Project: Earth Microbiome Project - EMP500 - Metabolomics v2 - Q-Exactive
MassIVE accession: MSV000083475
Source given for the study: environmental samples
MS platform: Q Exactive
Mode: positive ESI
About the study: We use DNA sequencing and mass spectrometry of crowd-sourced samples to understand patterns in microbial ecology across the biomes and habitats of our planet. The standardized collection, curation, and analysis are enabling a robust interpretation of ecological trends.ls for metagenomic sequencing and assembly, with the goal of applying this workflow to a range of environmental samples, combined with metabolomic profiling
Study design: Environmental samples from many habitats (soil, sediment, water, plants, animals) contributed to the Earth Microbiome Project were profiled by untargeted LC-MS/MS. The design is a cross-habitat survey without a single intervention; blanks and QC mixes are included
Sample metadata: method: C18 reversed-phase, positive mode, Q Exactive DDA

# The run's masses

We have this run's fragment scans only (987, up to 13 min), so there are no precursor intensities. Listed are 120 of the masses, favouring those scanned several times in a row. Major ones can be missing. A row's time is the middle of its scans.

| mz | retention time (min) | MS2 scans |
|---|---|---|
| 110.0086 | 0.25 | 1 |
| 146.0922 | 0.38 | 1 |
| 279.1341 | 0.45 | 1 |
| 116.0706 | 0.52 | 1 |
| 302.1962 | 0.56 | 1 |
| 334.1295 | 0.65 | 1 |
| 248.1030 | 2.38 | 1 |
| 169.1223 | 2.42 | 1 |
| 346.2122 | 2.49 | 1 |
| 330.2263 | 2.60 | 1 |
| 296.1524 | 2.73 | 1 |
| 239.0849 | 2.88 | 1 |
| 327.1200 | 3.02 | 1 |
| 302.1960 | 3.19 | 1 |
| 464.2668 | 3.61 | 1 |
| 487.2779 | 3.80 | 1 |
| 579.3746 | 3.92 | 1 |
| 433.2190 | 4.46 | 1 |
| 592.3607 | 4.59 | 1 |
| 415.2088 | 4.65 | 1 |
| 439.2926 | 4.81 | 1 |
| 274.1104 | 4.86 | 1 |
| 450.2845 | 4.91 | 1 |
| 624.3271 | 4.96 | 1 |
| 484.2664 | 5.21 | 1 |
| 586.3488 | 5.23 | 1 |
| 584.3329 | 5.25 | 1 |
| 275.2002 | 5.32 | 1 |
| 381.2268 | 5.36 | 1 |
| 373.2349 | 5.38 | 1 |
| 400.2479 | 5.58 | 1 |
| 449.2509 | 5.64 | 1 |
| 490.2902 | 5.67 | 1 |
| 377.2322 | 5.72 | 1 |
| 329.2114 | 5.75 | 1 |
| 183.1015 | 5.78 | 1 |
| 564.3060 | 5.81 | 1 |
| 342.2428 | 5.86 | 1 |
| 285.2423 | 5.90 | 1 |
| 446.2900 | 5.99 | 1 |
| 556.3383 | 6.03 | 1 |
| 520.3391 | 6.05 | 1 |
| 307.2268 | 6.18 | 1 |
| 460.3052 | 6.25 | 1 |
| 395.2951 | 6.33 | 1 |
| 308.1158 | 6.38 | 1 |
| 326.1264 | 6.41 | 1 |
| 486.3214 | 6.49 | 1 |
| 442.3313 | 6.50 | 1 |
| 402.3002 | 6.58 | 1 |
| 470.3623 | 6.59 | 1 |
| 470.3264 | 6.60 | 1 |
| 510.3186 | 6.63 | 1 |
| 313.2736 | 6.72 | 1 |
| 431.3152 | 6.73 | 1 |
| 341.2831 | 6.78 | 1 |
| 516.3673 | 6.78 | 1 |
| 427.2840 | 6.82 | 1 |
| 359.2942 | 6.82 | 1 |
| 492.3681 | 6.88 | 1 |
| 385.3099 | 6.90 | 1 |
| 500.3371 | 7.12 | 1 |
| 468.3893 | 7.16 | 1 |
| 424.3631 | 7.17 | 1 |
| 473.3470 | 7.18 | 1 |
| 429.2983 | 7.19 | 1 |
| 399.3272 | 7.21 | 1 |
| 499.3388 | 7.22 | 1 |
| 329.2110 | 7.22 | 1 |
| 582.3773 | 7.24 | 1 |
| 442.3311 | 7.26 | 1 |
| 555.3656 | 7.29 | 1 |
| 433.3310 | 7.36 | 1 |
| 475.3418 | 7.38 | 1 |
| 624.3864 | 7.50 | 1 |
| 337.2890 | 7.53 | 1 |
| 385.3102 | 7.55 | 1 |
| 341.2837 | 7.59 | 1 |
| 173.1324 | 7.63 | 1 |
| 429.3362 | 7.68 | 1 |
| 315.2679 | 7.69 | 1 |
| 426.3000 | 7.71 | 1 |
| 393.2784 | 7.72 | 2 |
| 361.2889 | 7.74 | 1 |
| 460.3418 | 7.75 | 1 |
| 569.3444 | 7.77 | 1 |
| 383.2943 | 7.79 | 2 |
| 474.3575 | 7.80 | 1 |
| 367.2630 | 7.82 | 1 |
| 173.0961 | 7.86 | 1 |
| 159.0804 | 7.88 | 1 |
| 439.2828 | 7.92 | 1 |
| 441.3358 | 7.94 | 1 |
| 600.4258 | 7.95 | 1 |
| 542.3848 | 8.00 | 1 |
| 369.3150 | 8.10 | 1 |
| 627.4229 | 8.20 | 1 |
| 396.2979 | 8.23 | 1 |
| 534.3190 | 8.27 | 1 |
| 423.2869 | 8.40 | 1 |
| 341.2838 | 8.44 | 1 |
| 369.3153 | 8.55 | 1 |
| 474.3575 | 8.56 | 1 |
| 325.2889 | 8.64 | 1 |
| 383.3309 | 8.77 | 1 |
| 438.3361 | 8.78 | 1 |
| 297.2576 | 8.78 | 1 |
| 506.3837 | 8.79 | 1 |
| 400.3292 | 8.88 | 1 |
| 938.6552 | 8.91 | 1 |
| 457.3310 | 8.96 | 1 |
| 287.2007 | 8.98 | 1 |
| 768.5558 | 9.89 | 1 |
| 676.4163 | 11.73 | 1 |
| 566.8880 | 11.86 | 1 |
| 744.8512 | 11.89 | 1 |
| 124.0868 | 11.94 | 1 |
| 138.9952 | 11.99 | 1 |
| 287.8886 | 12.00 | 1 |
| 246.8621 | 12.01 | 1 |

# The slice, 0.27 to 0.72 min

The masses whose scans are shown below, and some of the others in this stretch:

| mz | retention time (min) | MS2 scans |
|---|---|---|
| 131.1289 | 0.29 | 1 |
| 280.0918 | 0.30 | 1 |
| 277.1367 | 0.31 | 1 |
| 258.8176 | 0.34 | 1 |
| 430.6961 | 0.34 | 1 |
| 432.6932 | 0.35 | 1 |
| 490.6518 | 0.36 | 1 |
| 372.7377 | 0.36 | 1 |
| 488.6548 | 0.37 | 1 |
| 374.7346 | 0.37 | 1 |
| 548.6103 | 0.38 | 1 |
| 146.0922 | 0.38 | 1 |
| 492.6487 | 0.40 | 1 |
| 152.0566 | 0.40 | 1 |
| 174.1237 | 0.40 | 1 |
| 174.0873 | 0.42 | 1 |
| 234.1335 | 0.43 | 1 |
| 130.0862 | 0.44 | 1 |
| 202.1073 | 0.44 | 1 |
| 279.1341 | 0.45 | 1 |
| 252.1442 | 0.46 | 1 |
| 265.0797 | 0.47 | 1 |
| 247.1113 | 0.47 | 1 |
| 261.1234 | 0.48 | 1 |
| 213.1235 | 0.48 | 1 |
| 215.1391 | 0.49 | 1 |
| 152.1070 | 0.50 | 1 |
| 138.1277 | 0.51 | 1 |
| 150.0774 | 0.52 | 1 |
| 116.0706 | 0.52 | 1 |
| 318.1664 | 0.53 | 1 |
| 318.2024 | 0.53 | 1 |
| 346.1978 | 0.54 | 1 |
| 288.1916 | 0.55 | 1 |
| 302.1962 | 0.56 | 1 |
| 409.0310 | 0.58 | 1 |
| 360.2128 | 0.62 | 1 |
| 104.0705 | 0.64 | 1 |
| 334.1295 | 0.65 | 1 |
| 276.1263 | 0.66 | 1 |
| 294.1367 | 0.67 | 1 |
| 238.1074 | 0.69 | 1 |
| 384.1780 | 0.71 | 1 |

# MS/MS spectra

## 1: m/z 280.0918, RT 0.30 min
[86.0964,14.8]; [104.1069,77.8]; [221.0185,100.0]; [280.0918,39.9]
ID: [M+Na]+ of C8H20NO6P: Glycero-3-phosphocholine, C[N+](C)(C)CCOP(=O)([O-])OCC(O)CO. Likely class: Glycerophospholipids.
Chance of each structure for C8H20NO6P [M+Na]+: Glycero-3-phosphocholine, C[N+](C)(C)CCOP(=O)([O-])OCC(O)CO, p=0.98 | something else, p=0.02
Peak formulas, by exact mass: 86.0964: C5H12N+ (C3H8NaO6P lost) | 104.1069: C5H14NO+ choline | 221.0185: C5H11NaO6P+ (piece *CCOP(=O)([O-])OCC(O)CO) | 280.0918: C8H20NNaO6P+ precursor

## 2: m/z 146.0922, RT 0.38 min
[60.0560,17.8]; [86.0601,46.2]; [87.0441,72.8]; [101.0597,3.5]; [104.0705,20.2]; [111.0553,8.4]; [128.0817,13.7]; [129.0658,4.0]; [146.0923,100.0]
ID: 4-guanidinobutanoic acid, C5H11N3O2, [M+H]+, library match (level 2). SMILES NC(N)=NCCCC(=O)O. Class: Organic acids and derivatives > Carboxylic acids and derivatives.
Peak formulas, by exact mass: 86.0601: C4H8NO+ (CH4N2O lost) | 87.0441: C4H7O2+ (piece *CCCC(=O)O) | 104.0705: C4H10NO2+ (CH2N2 lost) | 111.0553: C5H7N2O+ (H2O + NH3 lost) | 128.0817: C5H10N3O+ (H2O lost) | 129.0658: C5H9N2O2+ (NH3 lost) | 146.0923: C5H12N3O2+ precursor

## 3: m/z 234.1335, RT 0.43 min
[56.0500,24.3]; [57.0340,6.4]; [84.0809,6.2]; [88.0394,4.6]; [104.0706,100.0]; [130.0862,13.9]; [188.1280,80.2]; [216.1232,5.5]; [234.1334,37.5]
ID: C10H20NO5+; most likely C10H19NO5 as [M+H]+. No structure assigned. Likely class: Carboxylic acids and derivatives.
Chance of each structure for C10H19NO5 [M+H]+: CC(C)CC(NC(C(=O)O)C(C)O)C(=O)O, p=0.49 | something else, p=0.51
Peak formulas, by exact mass: 56.0500: C3H6N+ (C7H14O5 lost) | 57.0340: C3H5O+ (C7H15NO4 lost) | 84.0809: C5H10N+ (C5H10O5 lost) | 88.0394: C3H6NO2+ (C7H14O3 lost) | 104.0706: C4H10NO2+ (C6H10O3 lost) | 130.0862: C6H12NO2+ (C4H8O3 lost) | 188.1280: C9H18NO3+ (CH2O2 lost) | 216.1232: C10H18NO4+ (H2O lost) | 234.1334: C10H20NO5+ precursor

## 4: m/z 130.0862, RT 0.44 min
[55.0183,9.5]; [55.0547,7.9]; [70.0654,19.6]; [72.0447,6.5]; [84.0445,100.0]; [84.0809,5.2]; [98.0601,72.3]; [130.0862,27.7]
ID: C6H12NO2+; most likely C6H11NO2 as [M+H]+. No structure assigned.
Peak formulas, by exact mass: 55.0183: C3H3O+ (C3H9NO lost) | 55.0547: C4H7+ (C2H5NO2 lost) | 70.0654: C4H8N+ (C2H4O2 lost) | 72.0447: C3H6NO+ (C3H6O lost) | 84.0445: C4H6NO+ (C2H6O lost) | 84.0809: C5H10N+ (CH2O2 lost) | 98.0601: C5H8NO+ (CH4O lost) | 130.0862: C6H12NO2+ precursor

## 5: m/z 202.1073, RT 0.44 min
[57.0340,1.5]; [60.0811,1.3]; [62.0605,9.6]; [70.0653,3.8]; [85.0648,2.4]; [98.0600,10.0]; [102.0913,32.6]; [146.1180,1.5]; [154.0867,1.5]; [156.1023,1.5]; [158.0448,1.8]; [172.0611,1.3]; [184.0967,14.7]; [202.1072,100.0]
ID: Ion formula C9H16NO4+; adduct and structure open. A better scan would help confirm this.
Peak formulas, by exact mass: 57.0340: C3H5O+ (C6H11NO3 lost) | 60.0811: C3H10N+ (C6H6O4 lost) | 62.0605: C2H8NO+ (C7H8O3 lost) | 70.0653: C4H8N+ (C5H8O4 lost) | 85.0648: C5H9O+ (C4H7NO3 lost) | 98.0600: C5H8NO+ (C4H8O3 lost) | 102.0913: C5H12NO+ (C4H4O3 lost) | 146.1180: C7H16NO2+ (C2O2 lost) | 154.0867: C8H12NO2+ (CH4O2 lost) | 156.1023: C8H14NO2+ (CH2O2 lost) | 158.0448: C6H8NO4+ (C3H8 lost) | 172.0611: C7H10NO4+ (C2H6 lost) | 184.0967: C9H14NO3+ (H2O lost) | 202.1072: C9H16NO4+ precursor

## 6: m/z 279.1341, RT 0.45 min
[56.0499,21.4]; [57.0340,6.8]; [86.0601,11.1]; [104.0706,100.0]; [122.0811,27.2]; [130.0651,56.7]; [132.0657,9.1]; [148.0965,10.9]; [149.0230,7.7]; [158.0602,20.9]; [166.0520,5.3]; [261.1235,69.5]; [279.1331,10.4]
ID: Tentatively tyrosyl-proline, NC(Cc1ccc(O)cc1)C(=O)N1CCCC1C(=O)O or a related isomer (C14H18N2O4, [M+H]+). Likely class: Carboxylic acids and derivatives. A better scan would help confirm this.
Peak formulas, by exact mass: 56.0499: C3H6N+ | 57.0340: C3H5O+ | 86.0601: C4H8NO+ (C10H11NO3 lost) | 104.0706: C4H10NO2+ (C10H9NO2 lost) | 122.0811: C4H12NO3+ (C10H7NO lost) | 130.0651: C9H8N+ (C5H11NO4 lost) | 132.0657: C5H10NO3+ (C9H9NO lost) | 148.0965: C6H14NO3+ (C8H5NO lost) | 149.0230: C8H5O3+ (C6H14N2O lost) | 158.0602: C10H8NO+ (C4H11NO3 lost) | 261.1235: C14H17N2O3+ (H2O lost) | 279.1331: C14H19N2O4+ precursor

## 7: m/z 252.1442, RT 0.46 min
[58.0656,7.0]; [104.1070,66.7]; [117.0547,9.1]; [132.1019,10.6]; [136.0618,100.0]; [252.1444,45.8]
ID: Best ion formula, uncertain: C10H22NO6+. A better scan would help confirm this.

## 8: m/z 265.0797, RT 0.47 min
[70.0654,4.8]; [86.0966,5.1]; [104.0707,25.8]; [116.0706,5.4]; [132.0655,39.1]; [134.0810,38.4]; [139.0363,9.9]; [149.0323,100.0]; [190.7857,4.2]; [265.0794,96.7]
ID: Tentatively Thymidine, Cc1cn(C2CC(O)C(CO)O2)c(=O)[nH]c1=O or a related isomer (C10H14N2O5, [M+Na]+).
Chance of each structure for C10H14N2O5 [M+Na]+: Thymidine, Cc1cn(C2CC(O)C(CO)O2)c(=O)[nH]c1=O, p=0.46 | Cc1cn(C2OCC(O)C2CO)c(=O)nc1O, p=0.10 | something else, p=0.44
Peak formulas, by exact mass: 70.0654: C4H8N+ (C6H6NNaO5 lost) | 86.0966: C5H12N+ (C5H2NNaO5 lost) | 104.0707: C4H10NO2+ (C6H4NNaO3 lost) | 116.0706: C5H10NO2+ (C5H4NNaO3 lost) | 132.0655: C5H10NO3+ (C5H4NNaO2 lost) | 134.0810: C5H12NO3+ (C5H2NNaO2 lost) | 139.0363: C5H8NaO3+ (C5H6N2O2 lost) | 149.0323: C5H6N2NaO2+ (C5H8O3 lost) | 265.0794: C10H14N2NaO5+ precursor

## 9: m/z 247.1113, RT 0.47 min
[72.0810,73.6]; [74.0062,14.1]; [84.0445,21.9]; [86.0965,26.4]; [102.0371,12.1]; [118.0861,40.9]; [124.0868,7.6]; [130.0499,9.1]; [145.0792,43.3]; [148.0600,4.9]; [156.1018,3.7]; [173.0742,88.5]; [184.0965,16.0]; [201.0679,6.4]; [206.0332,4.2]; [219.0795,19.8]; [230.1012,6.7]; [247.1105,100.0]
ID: Best ion formula, uncertain: C10H19N2O3S+. Likely class: Carboxylic acids and derivatives.
Peak formulas, by exact mass: 72.0810: C4H10N+ (C6H9NO3S lost) | 74.0062: C2H4NS+ (C8H15NO3 lost) | 84.0445: C4H6NO+ (C6H13NO2S lost) | 86.0965: C5H12N+ (C5H7NO3S lost) | 102.0371: C4H8NS+ (C6H11NO3 lost) | 118.0861: C5H12NO2+ (C5H7NOS lost) | 130.0499: C5H8NO3+ (C5H11NS lost) | 145.0792: C6H13N2S+ (C4H6O3 lost) | 156.1018: C8H14NO2+ (C2H5NOS lost) | 173.0742: C7H13N2OS+ (C3H6O2 lost) | 184.0965: C9H14NO3+ (CH5NS lost) | 219.0795: C8H15N2O3S+ (C2H4 lost) | 247.1105: C10H19N2O3S+ precursor

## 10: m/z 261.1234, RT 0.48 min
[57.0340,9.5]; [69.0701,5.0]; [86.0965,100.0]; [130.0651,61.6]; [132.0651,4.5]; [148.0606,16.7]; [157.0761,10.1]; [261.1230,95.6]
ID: Appears at about the same time as scan 6, and the two masses fit one molecule, C14H18N2O4, as [M+H]+ there and [M+H-H2O]+ here. The ion is then C14H17N2O3+.
Peak formulas, by exact mass: 57.0340: C3H5O+ | 69.0701: C5H9+ (C9H8N2O3 lost) | 86.0965: C5H12N+ (C9H5NO3 lost) | 130.0651: C9H8N+ (C5H9NO3 lost) | 132.0651: C5H10NO3+ (C9H7N lost) | 157.0761: C10H9N2+ (C4H8O3 lost) | 261.1230: C14H17N2O3+ precursor

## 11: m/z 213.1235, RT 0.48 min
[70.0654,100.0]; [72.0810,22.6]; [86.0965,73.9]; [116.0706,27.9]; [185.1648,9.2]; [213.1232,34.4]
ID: C10H17N2O3+; most likely C10H16N2O3 as [M+H]+. No structure assigned. Likely class: Carboxylic acids and derivatives.
Chance of each structure for C10H16N2O3 [M+H]+: Pro-Pro, O=C(O)C1CCCN1C(=O)C1CCCN1, p=0.38 | something else, p=0.62
Peak formulas, by exact mass: 70.0654: C4H8N+ (C6H9NO3 lost) | 72.0810: C4H10N+ (C6H7NO3 lost) | 86.0965: C5H12N+ (C5H5NO3 lost) | 116.0706: C5H10NO2+ (C5H7NO lost) | 213.1232: C10H17N2O3+ precursor

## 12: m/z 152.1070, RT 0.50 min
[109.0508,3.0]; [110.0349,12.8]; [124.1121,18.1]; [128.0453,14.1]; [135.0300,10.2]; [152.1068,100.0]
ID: Best ion formula, uncertain: C9H14NO+. A better scan would help confirm this.

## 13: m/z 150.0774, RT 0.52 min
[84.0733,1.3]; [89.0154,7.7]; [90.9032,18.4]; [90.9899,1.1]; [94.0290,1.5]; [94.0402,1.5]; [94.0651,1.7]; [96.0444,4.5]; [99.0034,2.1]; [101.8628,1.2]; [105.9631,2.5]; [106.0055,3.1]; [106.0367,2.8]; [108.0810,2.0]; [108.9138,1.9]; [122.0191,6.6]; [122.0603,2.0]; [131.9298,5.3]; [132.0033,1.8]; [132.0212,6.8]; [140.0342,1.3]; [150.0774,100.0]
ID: Ion formula C6H8N5+; adduct and structure open. A better scan would help confirm this.

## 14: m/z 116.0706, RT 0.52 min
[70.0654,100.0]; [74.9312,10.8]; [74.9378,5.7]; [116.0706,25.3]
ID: Ion formula C5H10NO2+; adduct and structure open. Likely class: Carboxylic acids and derivatives. May be an in-source fragment.
Peak formulas, by exact mass: 70.0654: C4H8N+ (CH2O2 lost) | 116.0706: C5H10NO2+ precursor

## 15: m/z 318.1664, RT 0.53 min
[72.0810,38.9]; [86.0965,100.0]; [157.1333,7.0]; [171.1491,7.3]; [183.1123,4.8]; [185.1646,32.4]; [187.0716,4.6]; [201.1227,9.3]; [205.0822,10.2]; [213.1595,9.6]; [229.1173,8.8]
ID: Tentatively Ile-Asp-Ala, CCC(C)C(N)C(=O)NC(CC(=O)O)C(=O)NC(C)C(=O)O or a related isomer (C13H23N3O6, [M+H]+). Likely class: Polypeptides.
Chance of each structure for C13H23N3O6 [M+H]+: Ile-Asp-Ala, CCC(C)C(N)C(=O)NC(CC(=O)O)C(=O)NC(C)C(=O)O, p=0.43 | Leu-Asp-Ala, CC(C)CC(N)C(=O)NC(CC(=O)O)C(=O)NC(C)C(=O)O, p=0.09 | something else, p=0.48
Peak formulas, by exact mass: 72.0810: C4H10N+ | 86.0965: C5H12N+ | 157.1333: C8H17N2O+ (C5H7NO5 lost) | 171.1491: C9H19N2O+ (C4H5NO5 lost) | 183.1123: C9H15N2O2+ (C4H9NO4 lost) | 185.1646: C10H21N2O+ (C3H3NO5 lost) | 187.0716: C7H11N2O4+ (C6H13NO2 lost) | 201.1227: C9H17N2O3+ (C4H7NO3 lost) | 205.0822: C7H13N2O5+ (C6H11NO lost) | 213.1595: C11H21N2O2+ (C2H3NO4 lost) | 229.1173: C10H17N2O4+ (C3H7NO2 lost)

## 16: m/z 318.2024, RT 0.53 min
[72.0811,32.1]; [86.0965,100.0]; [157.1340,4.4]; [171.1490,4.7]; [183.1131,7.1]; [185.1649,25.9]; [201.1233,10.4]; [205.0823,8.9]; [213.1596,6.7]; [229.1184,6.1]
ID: Tentatively Ile-Ser-Val, CCC(C)C(N)C(=O)NC(CO)C(=O)NC(C(=O)O)C(C)C or a related isomer (C14H27N3O5, [M+H]+). Likely class: Polypeptides.
Peak formulas, by exact mass: 72.0811: C4H10N+ | 86.0965: C5H12N+ | 157.1340: C8H17N2O+ (C6H11NO4 lost) | 171.1490: C9H19N2O+ (C5H9NO4 lost) | 183.1131: C9H15N2O2+ (C5H13NO3 lost) | 185.1649: C10H21N2O+ (C4H7NO4 lost) | 201.1233: C9H17N2O3+ (C5H11NO2 lost) | 205.0823: C7H13N2O5+ (C7H15N lost) | 213.1596: C11H21N2O2+ (C3H7NO3 lost) | 229.1184: C10H17N2O4+ (C4H11NO lost)

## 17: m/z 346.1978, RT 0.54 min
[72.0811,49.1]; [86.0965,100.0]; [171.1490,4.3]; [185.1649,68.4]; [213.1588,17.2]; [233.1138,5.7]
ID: Tentatively Leu-Asp-Val, CC(C)CC(N)C(=O)NC(CC(=O)O)C(=O)NC(C(=O)O)C(C)C or a related isomer (C15H27N3O6, [M+H]+). Likely class: Polypeptides.
Peak formulas, by exact mass: 72.0811: C4H10N+ | 86.0965: C5H12N+ | 171.1490: C9H19N2O+ (C6H9NO5 lost) | 185.1649: C10H21N2O+ (C5H7NO5 lost) | 213.1588: C11H21N2O2+ (C4H7NO4 lost) | 233.1138: C9H17N2O5+ (C6H11NO lost)

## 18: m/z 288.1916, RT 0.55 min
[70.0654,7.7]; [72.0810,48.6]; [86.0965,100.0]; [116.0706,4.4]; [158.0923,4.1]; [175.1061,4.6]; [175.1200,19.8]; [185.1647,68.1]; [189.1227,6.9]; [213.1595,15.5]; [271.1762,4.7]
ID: Tentatively Ile-Val-Gly, CCC(C)C(N)C(=O)NC(C(=O)NCC(=O)O)C(C)C or a related isomer (C13H25N3O4, [M+H]+). Likely class: Polypeptides.
Chance of each structure for C13H25N3O4 [M+H]+: Ile-Val-Gly, CCC(C)C(N)C(=O)NC(C(=O)NCC(=O)O)C(C)C, p=0.43 | Val-Ile-Gly, CCC(C)C(NC(=O)C(N)C(C)C)C(=O)NCC(=O)O, p=0.04 | something else, p=0.53
Peak formulas, by exact mass: 70.0654: C4H8N+ | 72.0810: C4H10N+ | 86.0965: C5H12N+ | 116.0706: C5H10NO2+ (C8H16N2O2 lost) | 158.0923: C6H12N3O2+ (C7H14O2 lost) | 185.1647: C10H21N2O+ (C3H5NO3 lost) | 189.1227: C8H17N2O3+ (C5H9NO lost) | 213.1595: C11H21N2O2+ (C2H5NO2 lost)

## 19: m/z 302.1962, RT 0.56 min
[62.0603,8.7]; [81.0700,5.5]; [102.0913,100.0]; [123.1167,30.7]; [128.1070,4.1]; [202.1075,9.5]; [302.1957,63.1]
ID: Tentatively CC1(C)CC(OC(=O)CCC(=O)O)CC(C)(C)N1CCO (C15H27NO5, [M+H]+).
Chance of each structure for C15H27NO5 [M+H]+: CC1(C)CC(OC(=O)CCC(=O)O)CC(C)(C)N1CCO, p=0.63 | CC1(C)CC(O)CC(C)(C)N1CCOC(=O)CCC(=O)O, p=0.05 | CCON1C(C)(C)CC(OC(=O)CCC(=O)O)CC1(C)C, p=0.04 | CC(O)N1C(C)(C)CC(OC(=O)CCC(=O)O)CC1(C)C, p=0.03 | something else, p=0.25
Peak formulas, by exact mass: 62.0603: C2H8NO+ | 81.0700: C6H9+ | 102.0913: C5H12NO+ | 128.1070: C7H14NO+ (C8H14O4 lost) | 202.1075: C9H16NO4+ (C6H12O lost) | 302.1957: C15H28NO5+ precursor

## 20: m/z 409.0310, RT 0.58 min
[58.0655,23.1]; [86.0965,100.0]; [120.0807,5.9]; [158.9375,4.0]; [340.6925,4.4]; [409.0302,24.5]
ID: By mass alone: 120.0807 C8H10N+, 86.0965 C5H12N+, 58.0655 C3H8N+. Possible markers: 86.0965 (leucine or isoleucine immonium). Tentative formulas, best first: C20H13N2O4S2+ 0.38. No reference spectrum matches.

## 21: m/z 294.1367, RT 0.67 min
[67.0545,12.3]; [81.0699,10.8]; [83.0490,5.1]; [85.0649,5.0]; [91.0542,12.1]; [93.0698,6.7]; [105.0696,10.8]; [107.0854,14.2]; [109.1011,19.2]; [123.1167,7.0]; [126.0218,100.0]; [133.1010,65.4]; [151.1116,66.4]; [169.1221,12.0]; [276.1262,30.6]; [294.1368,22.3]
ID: Tentatively the lipid FA 10:1;O amide of taurine (C12H23NO5S, [M+H]+).
Peak formulas, by exact mass: 67.0545: C5H7+ | 81.0699: C6H9+ | 83.0490: C5H7O+ | 85.0649: C5H9O+ | 91.0542: C7H7+ | 93.0698: C7H9+ | 105.0696: C8H9+ | 107.0854: C8H11+ | 109.1011: C8H13+ (C4H11NO5S lost) | 126.0218: C2H8NO3S+ (C10H16O2 lost) | 151.1116: C10H15O+ | 169.1221: C10H17O2+ (C2H7NO3S lost) | 276.1262: C12H22NO4S+ (H2O lost) | 294.1368: C12H24NO5S+ precursor

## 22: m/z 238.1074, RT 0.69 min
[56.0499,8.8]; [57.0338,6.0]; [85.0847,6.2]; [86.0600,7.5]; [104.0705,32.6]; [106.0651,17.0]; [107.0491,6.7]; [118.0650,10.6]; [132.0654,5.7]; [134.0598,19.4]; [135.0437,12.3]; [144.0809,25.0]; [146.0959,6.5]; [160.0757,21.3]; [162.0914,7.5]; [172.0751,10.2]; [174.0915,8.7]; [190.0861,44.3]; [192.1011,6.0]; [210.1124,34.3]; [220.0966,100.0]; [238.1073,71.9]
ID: Ion formula C12H16NO4+; adduct and structure open.
Peak formulas, by exact mass: 56.0499: C3H6N+ (C9H10O4 lost) | 57.0338: C3H5O+ (C9H11NO3 lost) | 86.0600: C4H8NO+ (C8H8O3 lost) | 104.0705: C4H10NO2+ (C8H6O2 lost) | 106.0651: C7H8N+ (C5H8O4 lost) | 107.0491: C7H7O+ (C5H9NO3 lost) | 118.0650: C8H8N+ (C4H8O4 lost) | 132.0654: C5H10NO3+ (C7H6O lost) | 134.0598: C8H8NO+ (C4H8O3 lost) | 135.0437: C8H7O2+ (C4H9NO2 lost) | 144.0809: C10H10N+ (C2H6O4 lost) | 146.0959: C10H12N+ (C2H4O4 lost) | 160.0757: C10H10NO+ (C2H6O3 lost) | 162.0914: C10H12NO+ (C2H4O3 lost) | 172.0751: C11H10NO+ | 174.0915: C11H12NO+ (CH2O2 + H2O lost) | 190.0861: C11H12NO2+ (CH4O2 lost) | 192.1011: C11H14NO2+ (CH2O2 lost) | 210.1124: C11H16NO3+ (CO lost) | 220.0966: C12H14NO3+ (H2O lost) | 238.1073: C12H16NO4+ precursor

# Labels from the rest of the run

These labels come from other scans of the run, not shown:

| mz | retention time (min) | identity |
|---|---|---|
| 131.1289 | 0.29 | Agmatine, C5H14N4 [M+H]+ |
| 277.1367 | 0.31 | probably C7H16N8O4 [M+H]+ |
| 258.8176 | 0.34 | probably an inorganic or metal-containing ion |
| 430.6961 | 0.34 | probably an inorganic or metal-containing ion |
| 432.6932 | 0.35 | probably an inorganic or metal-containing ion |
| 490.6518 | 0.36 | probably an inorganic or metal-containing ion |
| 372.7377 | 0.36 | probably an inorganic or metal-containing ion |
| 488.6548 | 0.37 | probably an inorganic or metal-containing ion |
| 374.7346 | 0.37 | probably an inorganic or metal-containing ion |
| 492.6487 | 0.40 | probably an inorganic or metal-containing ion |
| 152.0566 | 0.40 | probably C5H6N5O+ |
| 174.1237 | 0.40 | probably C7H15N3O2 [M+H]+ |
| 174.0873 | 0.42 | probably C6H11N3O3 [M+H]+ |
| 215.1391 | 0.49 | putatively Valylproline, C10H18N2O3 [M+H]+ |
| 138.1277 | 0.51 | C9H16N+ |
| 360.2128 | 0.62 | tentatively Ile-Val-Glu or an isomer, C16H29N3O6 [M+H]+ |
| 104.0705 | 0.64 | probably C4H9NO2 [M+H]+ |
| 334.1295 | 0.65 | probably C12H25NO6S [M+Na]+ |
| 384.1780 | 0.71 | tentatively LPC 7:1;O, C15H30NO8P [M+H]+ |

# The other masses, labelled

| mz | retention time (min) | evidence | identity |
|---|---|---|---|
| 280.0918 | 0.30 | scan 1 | Glycero-3-phosphocholine, C8H20NO6P [M+Na]+ |
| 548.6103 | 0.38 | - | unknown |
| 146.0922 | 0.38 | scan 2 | putatively 4-guanidinobutanoic acid, C5H11N3O2 [M+H]+ |
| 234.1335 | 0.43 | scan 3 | probably C10H19NO5 [M+H]+ |
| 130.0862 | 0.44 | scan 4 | probably C6H11NO2 [M+H]+ |
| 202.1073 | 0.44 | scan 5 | probably C9H16NO4+ |
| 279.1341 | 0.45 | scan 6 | tentatively tyrosyl-proline or an isomer, C14H18N2O4 [M+H]+ |
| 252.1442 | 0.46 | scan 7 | tentatively C10H22NO6+ |
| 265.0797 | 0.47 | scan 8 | tentatively Thymidine or an isomer, C10H14N2O5 [M+Na]+ |
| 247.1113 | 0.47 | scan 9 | tentatively C10H19N2O3S+ |
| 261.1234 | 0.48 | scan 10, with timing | probably [M+H-H2O]+ of the molecule that gives 279.1341 (tentatively tyrosyl-proline or an isomer) |
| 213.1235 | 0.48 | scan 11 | probably C10H16N2O3 [M+H]+ |
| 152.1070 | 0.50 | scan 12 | tentatively C9H14NO+ |
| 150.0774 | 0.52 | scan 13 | probably C6H8N5+ |
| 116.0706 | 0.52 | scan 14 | C5H10NO2+ |
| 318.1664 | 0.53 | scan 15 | tentatively Ile-Asp-Ala or an isomer, C13H23N3O6 [M+H]+ |
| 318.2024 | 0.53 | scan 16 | tentatively Ile-Ser-Val or an isomer, C14H27N3O5 [M+H]+ |
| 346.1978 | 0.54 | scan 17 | tentatively Leu-Asp-Val or an isomer, C15H27N3O6 [M+H]+ |
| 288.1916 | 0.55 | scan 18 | tentatively Ile-Val-Gly or an isomer, C13H25N3O4 [M+H]+ |
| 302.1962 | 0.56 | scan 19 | tentatively CC1(C)CC(OC(=O)CCC(=O)O)CC(C)(C)N1CCO, C15H27NO5 [M+H]+, usually a lab contaminant |
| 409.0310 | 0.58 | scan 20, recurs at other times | unknown (perhaps background, or a peak's tail) |
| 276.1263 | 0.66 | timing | probably [M+H-H2O]+ of the molecule that gives 294.1367 (tentatively FA 10:1;O amide of taurine) |
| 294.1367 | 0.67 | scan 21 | tentatively FA 10:1;O amide of taurine, C12H23NO5S [M+H]+ |
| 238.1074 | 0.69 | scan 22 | C12H16NO4+ |

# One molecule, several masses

- At 0.45 min, 2 masses probably come from one molecule, tentatively tyrosyl-proline or an isomer (C14H18N2O4): 279.1341 [M+H]+ and 261.1234 [M+H-H2O]+.
- At 0.67 min, 2 masses probably come from one molecule, tentatively FA 10:1;O amide of taurine (C12H23NO5S): 294.1367 [M+H]+ and 276.1263 [M+H-H2O]+.